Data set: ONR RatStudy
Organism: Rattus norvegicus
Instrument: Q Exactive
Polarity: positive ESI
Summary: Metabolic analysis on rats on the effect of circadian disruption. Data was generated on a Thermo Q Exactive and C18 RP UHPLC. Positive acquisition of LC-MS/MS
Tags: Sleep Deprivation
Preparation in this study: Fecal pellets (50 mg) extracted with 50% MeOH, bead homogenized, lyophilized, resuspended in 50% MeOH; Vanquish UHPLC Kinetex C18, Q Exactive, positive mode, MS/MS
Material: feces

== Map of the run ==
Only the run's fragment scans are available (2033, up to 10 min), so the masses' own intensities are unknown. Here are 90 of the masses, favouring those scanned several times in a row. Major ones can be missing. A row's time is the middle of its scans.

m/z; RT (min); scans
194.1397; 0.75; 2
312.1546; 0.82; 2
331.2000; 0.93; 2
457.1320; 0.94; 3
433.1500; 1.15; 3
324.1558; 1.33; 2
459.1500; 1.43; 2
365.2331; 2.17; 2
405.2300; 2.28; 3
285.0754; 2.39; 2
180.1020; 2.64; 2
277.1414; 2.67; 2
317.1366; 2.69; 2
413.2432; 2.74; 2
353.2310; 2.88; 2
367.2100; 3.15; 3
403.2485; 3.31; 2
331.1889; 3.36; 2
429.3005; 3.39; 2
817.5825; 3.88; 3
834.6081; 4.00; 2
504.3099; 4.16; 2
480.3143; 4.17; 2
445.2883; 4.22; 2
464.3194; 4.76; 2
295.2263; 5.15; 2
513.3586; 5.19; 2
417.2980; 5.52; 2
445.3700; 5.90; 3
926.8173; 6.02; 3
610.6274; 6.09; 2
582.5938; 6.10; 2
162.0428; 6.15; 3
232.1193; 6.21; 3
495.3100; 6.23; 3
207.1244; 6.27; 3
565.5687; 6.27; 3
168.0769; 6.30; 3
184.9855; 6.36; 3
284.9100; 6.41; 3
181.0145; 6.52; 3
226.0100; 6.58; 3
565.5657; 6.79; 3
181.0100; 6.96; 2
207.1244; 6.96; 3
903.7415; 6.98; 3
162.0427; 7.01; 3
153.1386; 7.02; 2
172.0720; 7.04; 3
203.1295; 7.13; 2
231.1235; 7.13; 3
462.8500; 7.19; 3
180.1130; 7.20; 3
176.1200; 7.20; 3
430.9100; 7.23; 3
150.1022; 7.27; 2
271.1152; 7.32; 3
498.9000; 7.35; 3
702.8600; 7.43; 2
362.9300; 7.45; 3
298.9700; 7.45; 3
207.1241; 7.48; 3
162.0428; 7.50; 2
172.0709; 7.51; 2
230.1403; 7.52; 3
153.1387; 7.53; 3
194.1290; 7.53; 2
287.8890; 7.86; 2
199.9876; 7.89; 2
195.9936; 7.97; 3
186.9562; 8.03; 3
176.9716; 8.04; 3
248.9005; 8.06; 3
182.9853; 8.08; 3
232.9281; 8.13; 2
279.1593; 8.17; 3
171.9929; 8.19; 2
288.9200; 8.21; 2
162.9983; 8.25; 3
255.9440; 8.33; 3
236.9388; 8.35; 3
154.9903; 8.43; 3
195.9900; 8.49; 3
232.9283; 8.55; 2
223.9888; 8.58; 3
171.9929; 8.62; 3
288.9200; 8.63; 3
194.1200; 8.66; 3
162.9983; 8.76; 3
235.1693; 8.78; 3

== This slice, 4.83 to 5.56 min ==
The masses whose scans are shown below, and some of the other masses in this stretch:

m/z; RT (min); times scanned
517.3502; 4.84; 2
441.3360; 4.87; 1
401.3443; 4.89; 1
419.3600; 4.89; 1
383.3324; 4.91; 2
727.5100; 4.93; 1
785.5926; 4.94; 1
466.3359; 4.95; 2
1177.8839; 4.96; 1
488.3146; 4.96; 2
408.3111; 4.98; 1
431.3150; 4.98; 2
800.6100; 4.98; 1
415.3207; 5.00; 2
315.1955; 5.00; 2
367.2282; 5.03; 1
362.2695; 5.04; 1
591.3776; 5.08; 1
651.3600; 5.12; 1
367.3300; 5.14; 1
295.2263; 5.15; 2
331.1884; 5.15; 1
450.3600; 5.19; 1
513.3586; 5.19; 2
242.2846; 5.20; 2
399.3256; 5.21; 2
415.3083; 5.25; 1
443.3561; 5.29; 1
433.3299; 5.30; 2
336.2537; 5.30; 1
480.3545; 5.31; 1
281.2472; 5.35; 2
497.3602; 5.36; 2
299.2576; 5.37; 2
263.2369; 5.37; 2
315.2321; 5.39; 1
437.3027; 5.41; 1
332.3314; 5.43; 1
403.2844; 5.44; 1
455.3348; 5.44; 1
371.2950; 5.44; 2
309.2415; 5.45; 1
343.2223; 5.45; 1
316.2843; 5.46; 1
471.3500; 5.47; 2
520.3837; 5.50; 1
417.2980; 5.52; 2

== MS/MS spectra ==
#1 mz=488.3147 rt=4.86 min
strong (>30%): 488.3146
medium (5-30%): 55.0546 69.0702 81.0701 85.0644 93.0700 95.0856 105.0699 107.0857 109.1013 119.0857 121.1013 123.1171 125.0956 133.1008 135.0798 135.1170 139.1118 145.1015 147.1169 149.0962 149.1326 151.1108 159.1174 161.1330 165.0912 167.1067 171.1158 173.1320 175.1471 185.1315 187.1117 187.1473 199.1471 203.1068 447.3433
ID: Low-mass fragments fit 173.1320 C13H17+, 161.1330 C12H17+, 159.1174 C12H15+, 149.1326 C11H17+, 147.1169 C11H15+, 145.1015 C11H13+, 135.1170 C10H15+, 133.1008 C10H13+, 123.1171 C9H15+, 121.1013 C9H13+, 119.0857 C9H11+, 109.1013 C8H13+, 107.0857 C8H11+, 105.0699 C8H9+, 95.0856 C7H11+, 93.0700 C7H9+, 81.0701 C6H9+, 69.0702 C5H9+, 55.0546 C4H7+. Formula candidates: C32H42NO3+, score 0.22.

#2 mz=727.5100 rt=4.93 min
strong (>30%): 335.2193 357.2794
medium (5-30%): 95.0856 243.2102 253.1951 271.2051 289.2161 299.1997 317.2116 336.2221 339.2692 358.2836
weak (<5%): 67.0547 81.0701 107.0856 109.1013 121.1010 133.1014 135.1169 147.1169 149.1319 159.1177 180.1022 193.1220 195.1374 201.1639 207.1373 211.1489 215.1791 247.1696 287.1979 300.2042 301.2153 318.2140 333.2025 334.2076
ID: Low-mass fragments fit 95.0856 C7H11+. Formula candidates: C39H71N2O10+, score 0.12.

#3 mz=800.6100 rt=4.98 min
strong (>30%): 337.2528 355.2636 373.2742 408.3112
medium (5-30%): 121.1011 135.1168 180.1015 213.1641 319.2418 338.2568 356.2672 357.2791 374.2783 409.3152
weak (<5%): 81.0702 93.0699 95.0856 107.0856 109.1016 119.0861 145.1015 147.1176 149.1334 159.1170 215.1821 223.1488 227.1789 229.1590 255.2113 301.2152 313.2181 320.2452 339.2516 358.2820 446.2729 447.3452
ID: Low-mass fragments fit 135.1168 C10H15+, 121.1011 C9H13+.

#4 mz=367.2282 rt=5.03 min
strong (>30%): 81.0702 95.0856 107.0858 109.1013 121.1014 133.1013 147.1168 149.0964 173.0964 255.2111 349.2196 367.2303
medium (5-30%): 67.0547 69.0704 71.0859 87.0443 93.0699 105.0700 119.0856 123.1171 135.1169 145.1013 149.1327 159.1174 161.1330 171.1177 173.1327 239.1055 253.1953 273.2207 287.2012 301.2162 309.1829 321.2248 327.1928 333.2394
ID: Formula candidates: C24H31O3+, score 0.85. Assuming C24H31O3+: fragments: 301.2162 C20H29O2+, 287.2012 C19H27O2+, 255.2111 C19H27+, 253.1953 C19H25+, 239.1055 C16H15O2+, 173.1327 C13H17+, 173.0964 C12H13O+, 171.1177 C13H15+, 161.1330 C12H17+, 159.1174 C12H15+, 149.1327 C11H17+, 149.0964 C10H13O+, 147.1168 C11H15+, 145.1013 C11H13+, 135.1169 C10H15+, 133.1013 C10H13+, 123.1171 C9H15+, 121.1014 C9H13+, 119.0856 C9H11+, 109.1013 C8H13+, 107.0858 C8H11+, 105.0700 C8H9+, 95.0856 C7H11+, 93.0699 C7H9+, 87.0443 C4H7O2+, 81.0702 C6H9+, 71.0859 C5H11+, 69.0704 C5H9+, 67.0547 C5H7+. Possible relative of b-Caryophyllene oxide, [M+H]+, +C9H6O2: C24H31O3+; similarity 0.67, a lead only.

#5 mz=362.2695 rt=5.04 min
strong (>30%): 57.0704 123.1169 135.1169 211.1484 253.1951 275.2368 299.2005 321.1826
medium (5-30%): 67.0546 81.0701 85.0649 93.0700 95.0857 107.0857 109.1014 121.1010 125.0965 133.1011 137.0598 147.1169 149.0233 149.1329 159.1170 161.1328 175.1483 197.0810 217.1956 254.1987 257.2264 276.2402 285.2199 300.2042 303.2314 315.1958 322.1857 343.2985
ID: Ion formula probably C22H36NO3+.
Candidates for C22H32O3 [M+NH4]+, with the chance of each:
7beta-ethoxycallitirisic acid, CCOC1CC2C(C)(C(=O)O)CCCC2(C)c2ccc(C(C)C)cc21, p=11%
other, p=89%
Annotated peaks:
303.2314 C20H31O2+ (C2H5NO lost)
299.2005 C20H27O2+
285.2199 C20H29O+ (C2H7NO2 lost)
275.2368 C19H31O+ (C3H5NO2 lost)
257.2264 C19H29+ (C3H7NO3 lost)
253.1951 C19H25+
217.1956 C16H25+ (C6H11NO3 lost)
175.1483 C13H19+ (C9H17NO3 lost)
161.1328 C12H17+
159.1170 C12H15+
149.1329 C11H17+
149.0233 C8H5O3+
147.1169 C11H15+
137.0598 C8H9O2+
135.1169 C10H15+
133.1011 C10H13+
125.0965 C8H13O+
123.1169 C9H15+
121.1010 C9H13+
109.1014 C8H13+
107.0857 C8H11+
95.0857 C7H11+
93.0700 C7H9+
85.0649 C5H9O+
81.0701 C6H9+
67.0546 C5H7+
57.0704 C4H9+

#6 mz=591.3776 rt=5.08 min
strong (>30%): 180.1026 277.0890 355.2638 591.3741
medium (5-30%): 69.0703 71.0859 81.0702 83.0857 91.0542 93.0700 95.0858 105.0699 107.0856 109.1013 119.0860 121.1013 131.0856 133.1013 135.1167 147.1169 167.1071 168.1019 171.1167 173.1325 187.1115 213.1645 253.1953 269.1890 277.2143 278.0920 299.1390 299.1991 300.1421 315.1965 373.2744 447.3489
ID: Low-mass fragments fit 173.1325 C13H17+, 171.1167 C13H15+, 147.1169 C11H15+, 135.1167 C10H15+, 133.1013 C10H13+, 131.0856 C10H11+, 121.1013 C9H13+, 119.0860 C9H11+, 109.1013 C8H13+, 107.0856 C8H11+, 105.0699 C8H9+, 95.0858 C7H11+, 93.0700 C7H9+, 91.0542 C7H7+, 83.0857 C6H11+, 81.0702 C6H9+, 71.0859 C5H11+, 69.0703 C5H9+. Possible markers: 91.0542 (benzyl or tropylium).

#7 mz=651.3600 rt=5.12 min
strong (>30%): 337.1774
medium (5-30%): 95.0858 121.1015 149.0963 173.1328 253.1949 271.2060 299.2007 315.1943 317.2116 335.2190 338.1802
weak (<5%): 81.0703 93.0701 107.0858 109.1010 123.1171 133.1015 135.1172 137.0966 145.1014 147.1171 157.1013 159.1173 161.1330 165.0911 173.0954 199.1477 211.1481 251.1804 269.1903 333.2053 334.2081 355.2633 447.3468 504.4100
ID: Low-mass fragments fit 173.1328 C13H17+, 121.1015 C9H13+, 95.0858 C7H11+.

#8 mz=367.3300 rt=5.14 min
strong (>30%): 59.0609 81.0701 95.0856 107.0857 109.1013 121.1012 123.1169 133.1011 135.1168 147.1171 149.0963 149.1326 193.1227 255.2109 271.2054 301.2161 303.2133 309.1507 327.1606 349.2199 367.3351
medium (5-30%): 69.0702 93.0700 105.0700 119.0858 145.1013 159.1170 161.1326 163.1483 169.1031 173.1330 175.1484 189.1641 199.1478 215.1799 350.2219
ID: Low-mass fragments fit 163.1483 C12H19+, 161.1326 C12H17+, 159.1170 C12H15+, 149.1326 C11H17+, 147.1171 C11H15+, 145.1013 C11H13+, 135.1168 C10H15+, 133.1011 C10H13+, 123.1169 C9H15+, 121.1012 C9H13+, 119.0858 C9H11+, 109.1013 C8H13+, 107.0857 C8H11+, 105.0700 C8H9+, 95.0856 C7H11+, 93.0700 C7H9+, 81.0701 C6H9+, 69.0702 C5H9+, 59.0609 C2H7N2+.

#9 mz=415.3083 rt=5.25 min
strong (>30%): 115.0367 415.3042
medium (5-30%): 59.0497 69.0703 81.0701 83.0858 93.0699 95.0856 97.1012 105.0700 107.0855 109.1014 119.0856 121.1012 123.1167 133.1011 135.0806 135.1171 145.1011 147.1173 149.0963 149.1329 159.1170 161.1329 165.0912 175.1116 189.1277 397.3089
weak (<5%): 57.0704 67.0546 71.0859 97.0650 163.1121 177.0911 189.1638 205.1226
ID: Low-mass fragments fit 163.1121 C11H15O+, 161.1329 C12H17+, 159.1170 C12H15+, 149.1329 C11H17+, 147.1173 C11H15+, 145.1011 C11H13+, 135.1171 C10H15+, 133.1011 C10H13+, 123.1167 C9H15+, 121.1012 C9H13+, 119.0856 C9H11+, 109.1014 C8H13+, 107.0855 C8H11+, 105.0700 C8H9+, 97.1012 C7H13+, 95.0856 C7H11+, 93.0699 C7H9+, 83.0858 C6H11+, 81.0701 C6H9+, 71.0859 C5H11+, 69.0703 C5H9+, 67.0546 C5H7+, 59.0497 C3H7O+, 57.0704 C4H9+.

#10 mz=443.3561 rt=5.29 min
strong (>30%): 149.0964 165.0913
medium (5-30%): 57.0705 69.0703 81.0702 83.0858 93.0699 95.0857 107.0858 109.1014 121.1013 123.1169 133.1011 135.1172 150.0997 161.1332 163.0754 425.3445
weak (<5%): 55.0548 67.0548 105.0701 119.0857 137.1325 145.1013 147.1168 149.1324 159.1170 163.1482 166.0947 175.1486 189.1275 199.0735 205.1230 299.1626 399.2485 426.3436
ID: Low-mass fragments fit 161.1332 C12H17+, 149.0964 C10H13O+, 135.1172 C10H15+, 133.1011 C10H13+, 123.1169 C9H15+, 121.1013 C9H13+, 109.1014 C8H13+, 107.0858 C8H11+, 95.0857 C7H11+, 93.0699 C7H9+, 83.0858 C6H11+, 81.0702 C6H9+, 69.0703 C5H9+, 57.0705 C4H9+. Formula candidates: C26H51O3S+, score 0.46.

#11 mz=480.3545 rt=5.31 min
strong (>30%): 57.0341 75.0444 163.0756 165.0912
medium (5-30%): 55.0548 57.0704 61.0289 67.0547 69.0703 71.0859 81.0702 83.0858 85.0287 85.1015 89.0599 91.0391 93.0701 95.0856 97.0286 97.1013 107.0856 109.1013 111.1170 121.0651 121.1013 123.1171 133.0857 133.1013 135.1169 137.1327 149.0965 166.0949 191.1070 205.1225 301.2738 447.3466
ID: Low-mass fragments fit 149.0965 C10H13O+, 137.1327 C10H17+, 135.1169 C10H15+, 133.1013 C10H13+, 123.1171 C9H15+, 121.1013 C9H13+, 121.0651 C8H9O+, 111.1170 C8H15+, 109.1013 C8H13+, 107.0856 C8H11+, 97.1013 C7H13+, 95.0856 C7H11+, 93.0701 C7H9+, 91.0391 C3H7O3+, 89.0599 C4H9O2+, 85.1015 C6H13+, 85.0287 C4H5O2+, 83.0858 C6H11+, 81.0702 C6H9+, 75.0444 C3H7O2+, 71.0859 C5H11+, 69.0703 C5H9+, 67.0547 C5H7+, 61.0289 C2H5O2+, 57.0704 C4H9+, 57.0341 C3H5O+, 55.0548 C4H7+. Formula candidates: C24H50NO8+, score 0.32.

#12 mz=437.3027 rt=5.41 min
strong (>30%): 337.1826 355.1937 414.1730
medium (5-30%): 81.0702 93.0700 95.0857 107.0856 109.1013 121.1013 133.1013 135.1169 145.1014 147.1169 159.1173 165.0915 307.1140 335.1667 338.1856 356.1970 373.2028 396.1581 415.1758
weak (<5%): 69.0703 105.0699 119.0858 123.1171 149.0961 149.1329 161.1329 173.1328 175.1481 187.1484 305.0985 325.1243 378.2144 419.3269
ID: Ion formula probably C27H42NaO3+. This ion alone may not settle the call. Some main peaks are unassigned, so the spectrum may be mixed.

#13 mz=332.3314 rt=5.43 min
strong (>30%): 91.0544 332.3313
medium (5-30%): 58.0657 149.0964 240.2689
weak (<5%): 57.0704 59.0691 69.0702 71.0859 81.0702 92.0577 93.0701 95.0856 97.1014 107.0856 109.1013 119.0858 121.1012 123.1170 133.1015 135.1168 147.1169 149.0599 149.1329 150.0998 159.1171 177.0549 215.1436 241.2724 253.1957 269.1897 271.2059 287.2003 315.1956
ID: [M]+ of C23H42N; a weak lead is Benzyl-dimethyl-tetradecylammonium, CCCCCCCCCCCCCC[N+](C)(C)Cc1ccccc1 or something close to it. Class: Benzene and substituted derivatives.
Annotated peaks:
332.3313 C23H42N+ (precursor)
240.2689 C16H34N+ (C7H8 lost)
91.0544 C7H7+
58.0657 C3H8N+

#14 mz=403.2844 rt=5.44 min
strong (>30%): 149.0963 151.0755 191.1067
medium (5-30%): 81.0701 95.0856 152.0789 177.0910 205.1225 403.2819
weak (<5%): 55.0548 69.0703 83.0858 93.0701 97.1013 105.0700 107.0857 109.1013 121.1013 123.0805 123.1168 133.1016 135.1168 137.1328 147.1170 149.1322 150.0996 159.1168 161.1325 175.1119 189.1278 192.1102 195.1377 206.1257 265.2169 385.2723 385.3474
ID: The ion is C25H39O4+.
Annotated peaks:
403.2819 C25H39O4+ (precursor)
205.1225 C13H17O2+ (C12H22O2 lost)
191.1067 C12H15O2+
177.0910 C11H13O2+
151.0755 C9H11O2+
149.0963 C10H13O+
109.1013 C8H13+
95.0856 C7H11+
81.0701 C6H9+

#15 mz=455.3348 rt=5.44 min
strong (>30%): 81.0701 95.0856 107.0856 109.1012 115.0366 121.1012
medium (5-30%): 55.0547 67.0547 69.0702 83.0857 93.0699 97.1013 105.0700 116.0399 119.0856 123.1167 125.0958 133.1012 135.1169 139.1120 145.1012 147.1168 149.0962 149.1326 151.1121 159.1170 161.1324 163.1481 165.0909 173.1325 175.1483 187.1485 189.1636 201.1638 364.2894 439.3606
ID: Ion formula probably C24H48NaO6+.
Annotated peaks:
201.1638 C15H21+
189.1636 C14H21+
187.1485 C14H19+
175.1483 C13H19+
173.1325 C13H17+
165.0909 C10H13O2+
163.1481 C12H19+
161.1324 C12H17+
159.1170 C12H15+
151.1121 C10H15O+
149.1326 C11H17+
149.0962 C10H13O+
147.1168 C11H15+
145.1012 C11H13+
139.1120 C9H15O+
135.1169 C10H15+
133.1012 C10H13+
125.0958 C8H13O+
123.1167 C9H15+
121.1012 C9H13+
119.0856 C9H11+
115.0366 C3H8NaO3+
109.1012 C8H13+
107.0856 C8H11+
105.0700 C8H9+
97.1013 C7H13+
95.0856 C7H11+
93.0699 C7H9+
83.0857 C6H11+
81.0701 C6H9+
69.0702 C5H9+
67.0547 C5H7+
55.0547 C4H7+

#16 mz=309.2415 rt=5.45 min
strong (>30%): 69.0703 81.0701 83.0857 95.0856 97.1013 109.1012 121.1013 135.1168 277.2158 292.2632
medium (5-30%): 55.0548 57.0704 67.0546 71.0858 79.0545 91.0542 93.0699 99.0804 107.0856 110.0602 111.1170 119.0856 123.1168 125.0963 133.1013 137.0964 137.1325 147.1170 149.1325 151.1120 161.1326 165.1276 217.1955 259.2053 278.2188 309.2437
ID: The ion is C19H33O3+.
Annotated peaks:
309.2437 C19H33O3+ (precursor)
277.2158 C18H29O2+ (CH4O lost)
259.2053 C18H27O+
217.1955 C16H25+ (C3H8O3 lost)
165.1276 C11H17O+ (C8H16O2 lost)
161.1326 C12H17+ (C7H16O3 lost)
151.1120 C10H15O+ (C9H18O2 lost)
149.1325 C11H17+ (C8H16O3 lost)
147.1170 C11H15+ (C8H18O3 lost)
137.1325 C10H17+ (C9H16O3 lost)
137.0964 C9H13O+ (C10H20O2 lost)
135.1168 C10H15+ (C9H18O3 lost)
133.1013 C10H13+ (C9H20O3 lost)
125.0963 C8H13O+ (C11H20O2 lost)
123.1168 C9H15+ (C10H18O3 lost)
121.1013 C9H13+ (C10H20O3 lost)
119.0856 C9H11+ (C10H22O3 lost)
111.1170 C8H15+ (C11H18O3 lost)
109.1012 C8H13+
107.0856 C8H11+
99.0804 C6H11O+
97.1013 C7H13+
95.0856 C7H11+
93.0699 C7H9+
91.0542 C7H7+
83.0857 C6H11+
81.0701 C6H9+
79.0545 C6H7+
71.0858 C5H11+
69.0703 C5H9+
67.0546 C5H7+
57.0704 C4H9+
55.0548 C4H7+

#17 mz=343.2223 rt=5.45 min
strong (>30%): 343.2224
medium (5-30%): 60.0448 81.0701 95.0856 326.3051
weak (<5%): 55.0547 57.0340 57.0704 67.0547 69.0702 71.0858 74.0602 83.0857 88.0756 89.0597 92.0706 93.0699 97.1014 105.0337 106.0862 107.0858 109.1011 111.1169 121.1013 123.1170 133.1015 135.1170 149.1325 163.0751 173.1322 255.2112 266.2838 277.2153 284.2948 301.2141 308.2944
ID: Ion formula probably C20H32NaO3+. This ion alone may not settle the call.
Annotated peaks:
343.2224 C20H32NaO3+ (precursor)
301.2141 C18H30NaO2+ (C2H2O lost)
255.2112 C19H27+
173.1322 C13H17+ (C7H15NaO3 lost)
163.0751 C10H11O2+ (C10H21NaO lost)
149.1325 C11H17+ (C9H15NaO3 lost)
135.1170 C10H15+
133.1015 C10H13+
123.1170 C9H15+
121.1013 C9H13+
111.1169 C8H15+
109.1011 C8H13+
107.0858 C8H11+
105.0337 C7H5O+
97.1014 C7H13+
95.0856 C7H11+
93.0699 C7H9+
83.0857 C6H11+
81.0701 C6H9+
71.0858 C5H11+
69.0702 C5H9+
67.0547 C5H7+
57.0704 C4H9+
57.0340 C3H5O+
55.0547 C4H7+

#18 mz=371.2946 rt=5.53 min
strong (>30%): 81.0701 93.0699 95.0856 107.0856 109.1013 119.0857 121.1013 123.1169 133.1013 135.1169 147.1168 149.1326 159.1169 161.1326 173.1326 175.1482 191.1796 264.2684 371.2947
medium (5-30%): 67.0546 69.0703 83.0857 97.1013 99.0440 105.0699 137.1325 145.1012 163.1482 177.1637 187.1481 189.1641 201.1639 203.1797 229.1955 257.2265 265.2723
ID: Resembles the [M+H-H2O]+ spectrum of Ursolic acid (CC1CCC2(C(=O)O)CCC3(C)C(=CCC4C5(C)CCC(O)C(C)(C)C5CCC43C)C2C1C, m/z 439.3571); the precursor differs by -C5H8. Ion formula C25H39O2+. The formula is firmer than the structure.
Annotated peaks:
371.2947 C25H39O2+ (precursor)
203.1797 C15H23+ (C10H16O2 lost)
201.1639 C15H21+ (C10H18O2 lost)
191.1796 C14H23+ (C11H16O2 lost)
189.1641 C14H21+ (C11H18O2 lost)
187.1481 C14H19+ (C11H20O2 lost)
177.1637 C13H21+ (C12H18O2 lost)
175.1482 C13H19+ (C12H20O2 lost)
173.1326 C13H17+ (C12H22O2 lost)
163.1482 C12H19+
161.1326 C12H17+
159.1169 C12H15+
149.1326 C11H17+
147.1168 C11H15+
145.1012 C11H13+
137.1325 C10H17+
135.1169 C10H15+
133.1013 C10H13+
123.1169 C9H15+
121.1013 C9H13+
119.0857 C9H11+
109.1013 C8H13+
107.0856 C8H11+
105.0699 C8H9+
99.0440 C5H7O2+
97.1013 C7H13+
95.0856 C7H11+
93.0699 C7H9+
83.0857 C6H11+
81.0701 C6H9+
69.0703 C5H9+
67.0546 C5H7+

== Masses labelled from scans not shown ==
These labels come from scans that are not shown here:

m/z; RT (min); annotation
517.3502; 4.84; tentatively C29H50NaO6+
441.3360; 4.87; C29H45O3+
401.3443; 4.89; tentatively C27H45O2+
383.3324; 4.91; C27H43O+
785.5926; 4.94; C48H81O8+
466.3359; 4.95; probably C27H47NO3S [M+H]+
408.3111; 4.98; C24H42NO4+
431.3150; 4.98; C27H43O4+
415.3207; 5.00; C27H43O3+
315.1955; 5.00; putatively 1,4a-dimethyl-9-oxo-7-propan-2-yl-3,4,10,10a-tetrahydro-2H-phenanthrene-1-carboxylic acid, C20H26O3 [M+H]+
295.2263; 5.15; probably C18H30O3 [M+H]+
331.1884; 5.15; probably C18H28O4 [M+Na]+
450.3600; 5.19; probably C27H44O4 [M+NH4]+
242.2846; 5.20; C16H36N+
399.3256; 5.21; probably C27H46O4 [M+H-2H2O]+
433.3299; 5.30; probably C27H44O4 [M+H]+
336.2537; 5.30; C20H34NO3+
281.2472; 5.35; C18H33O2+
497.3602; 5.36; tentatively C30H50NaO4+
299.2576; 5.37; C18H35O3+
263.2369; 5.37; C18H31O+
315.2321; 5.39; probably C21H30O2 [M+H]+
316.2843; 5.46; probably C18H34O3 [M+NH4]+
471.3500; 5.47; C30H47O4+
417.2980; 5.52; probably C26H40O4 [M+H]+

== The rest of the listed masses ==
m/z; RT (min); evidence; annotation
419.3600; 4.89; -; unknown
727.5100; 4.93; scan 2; unknown
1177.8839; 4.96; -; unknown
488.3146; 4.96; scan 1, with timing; probably [M+Na]+ of the molecule that gives 466.3359 (C27H47NO3S)
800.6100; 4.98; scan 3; unknown
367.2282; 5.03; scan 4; unknown
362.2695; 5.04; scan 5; tentatively C22H36NO3+
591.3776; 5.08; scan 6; unknown
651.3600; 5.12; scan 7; unknown
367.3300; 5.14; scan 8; unknown
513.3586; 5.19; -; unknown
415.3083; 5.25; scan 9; unknown
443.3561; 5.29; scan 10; unknown
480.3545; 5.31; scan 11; unknown
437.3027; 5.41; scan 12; tentatively C27H42NaO3+ (the spectrum may be mixed)
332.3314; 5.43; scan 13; tentatively Benzyl-dimethyl-tetradecylammonium or an isomer, C23H42N [M]+, usually a lab contaminant
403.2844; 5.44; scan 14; C25H39O4+
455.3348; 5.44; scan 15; tentatively C24H48NaO6+
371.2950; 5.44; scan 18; C25H39O2+
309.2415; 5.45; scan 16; C19H33O3+
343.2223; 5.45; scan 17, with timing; tentatively C20H32NaO3+, though it may just be [M+2Na-H]+ of the molecule that gives 316.2843 (C18H34O3)
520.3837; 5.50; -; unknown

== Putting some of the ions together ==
- At 4.95 min, 2 masses probably come from one molecule, C27H47NO3S: 466.3359 [M+H]+ and 488.3146 [M+Na]+.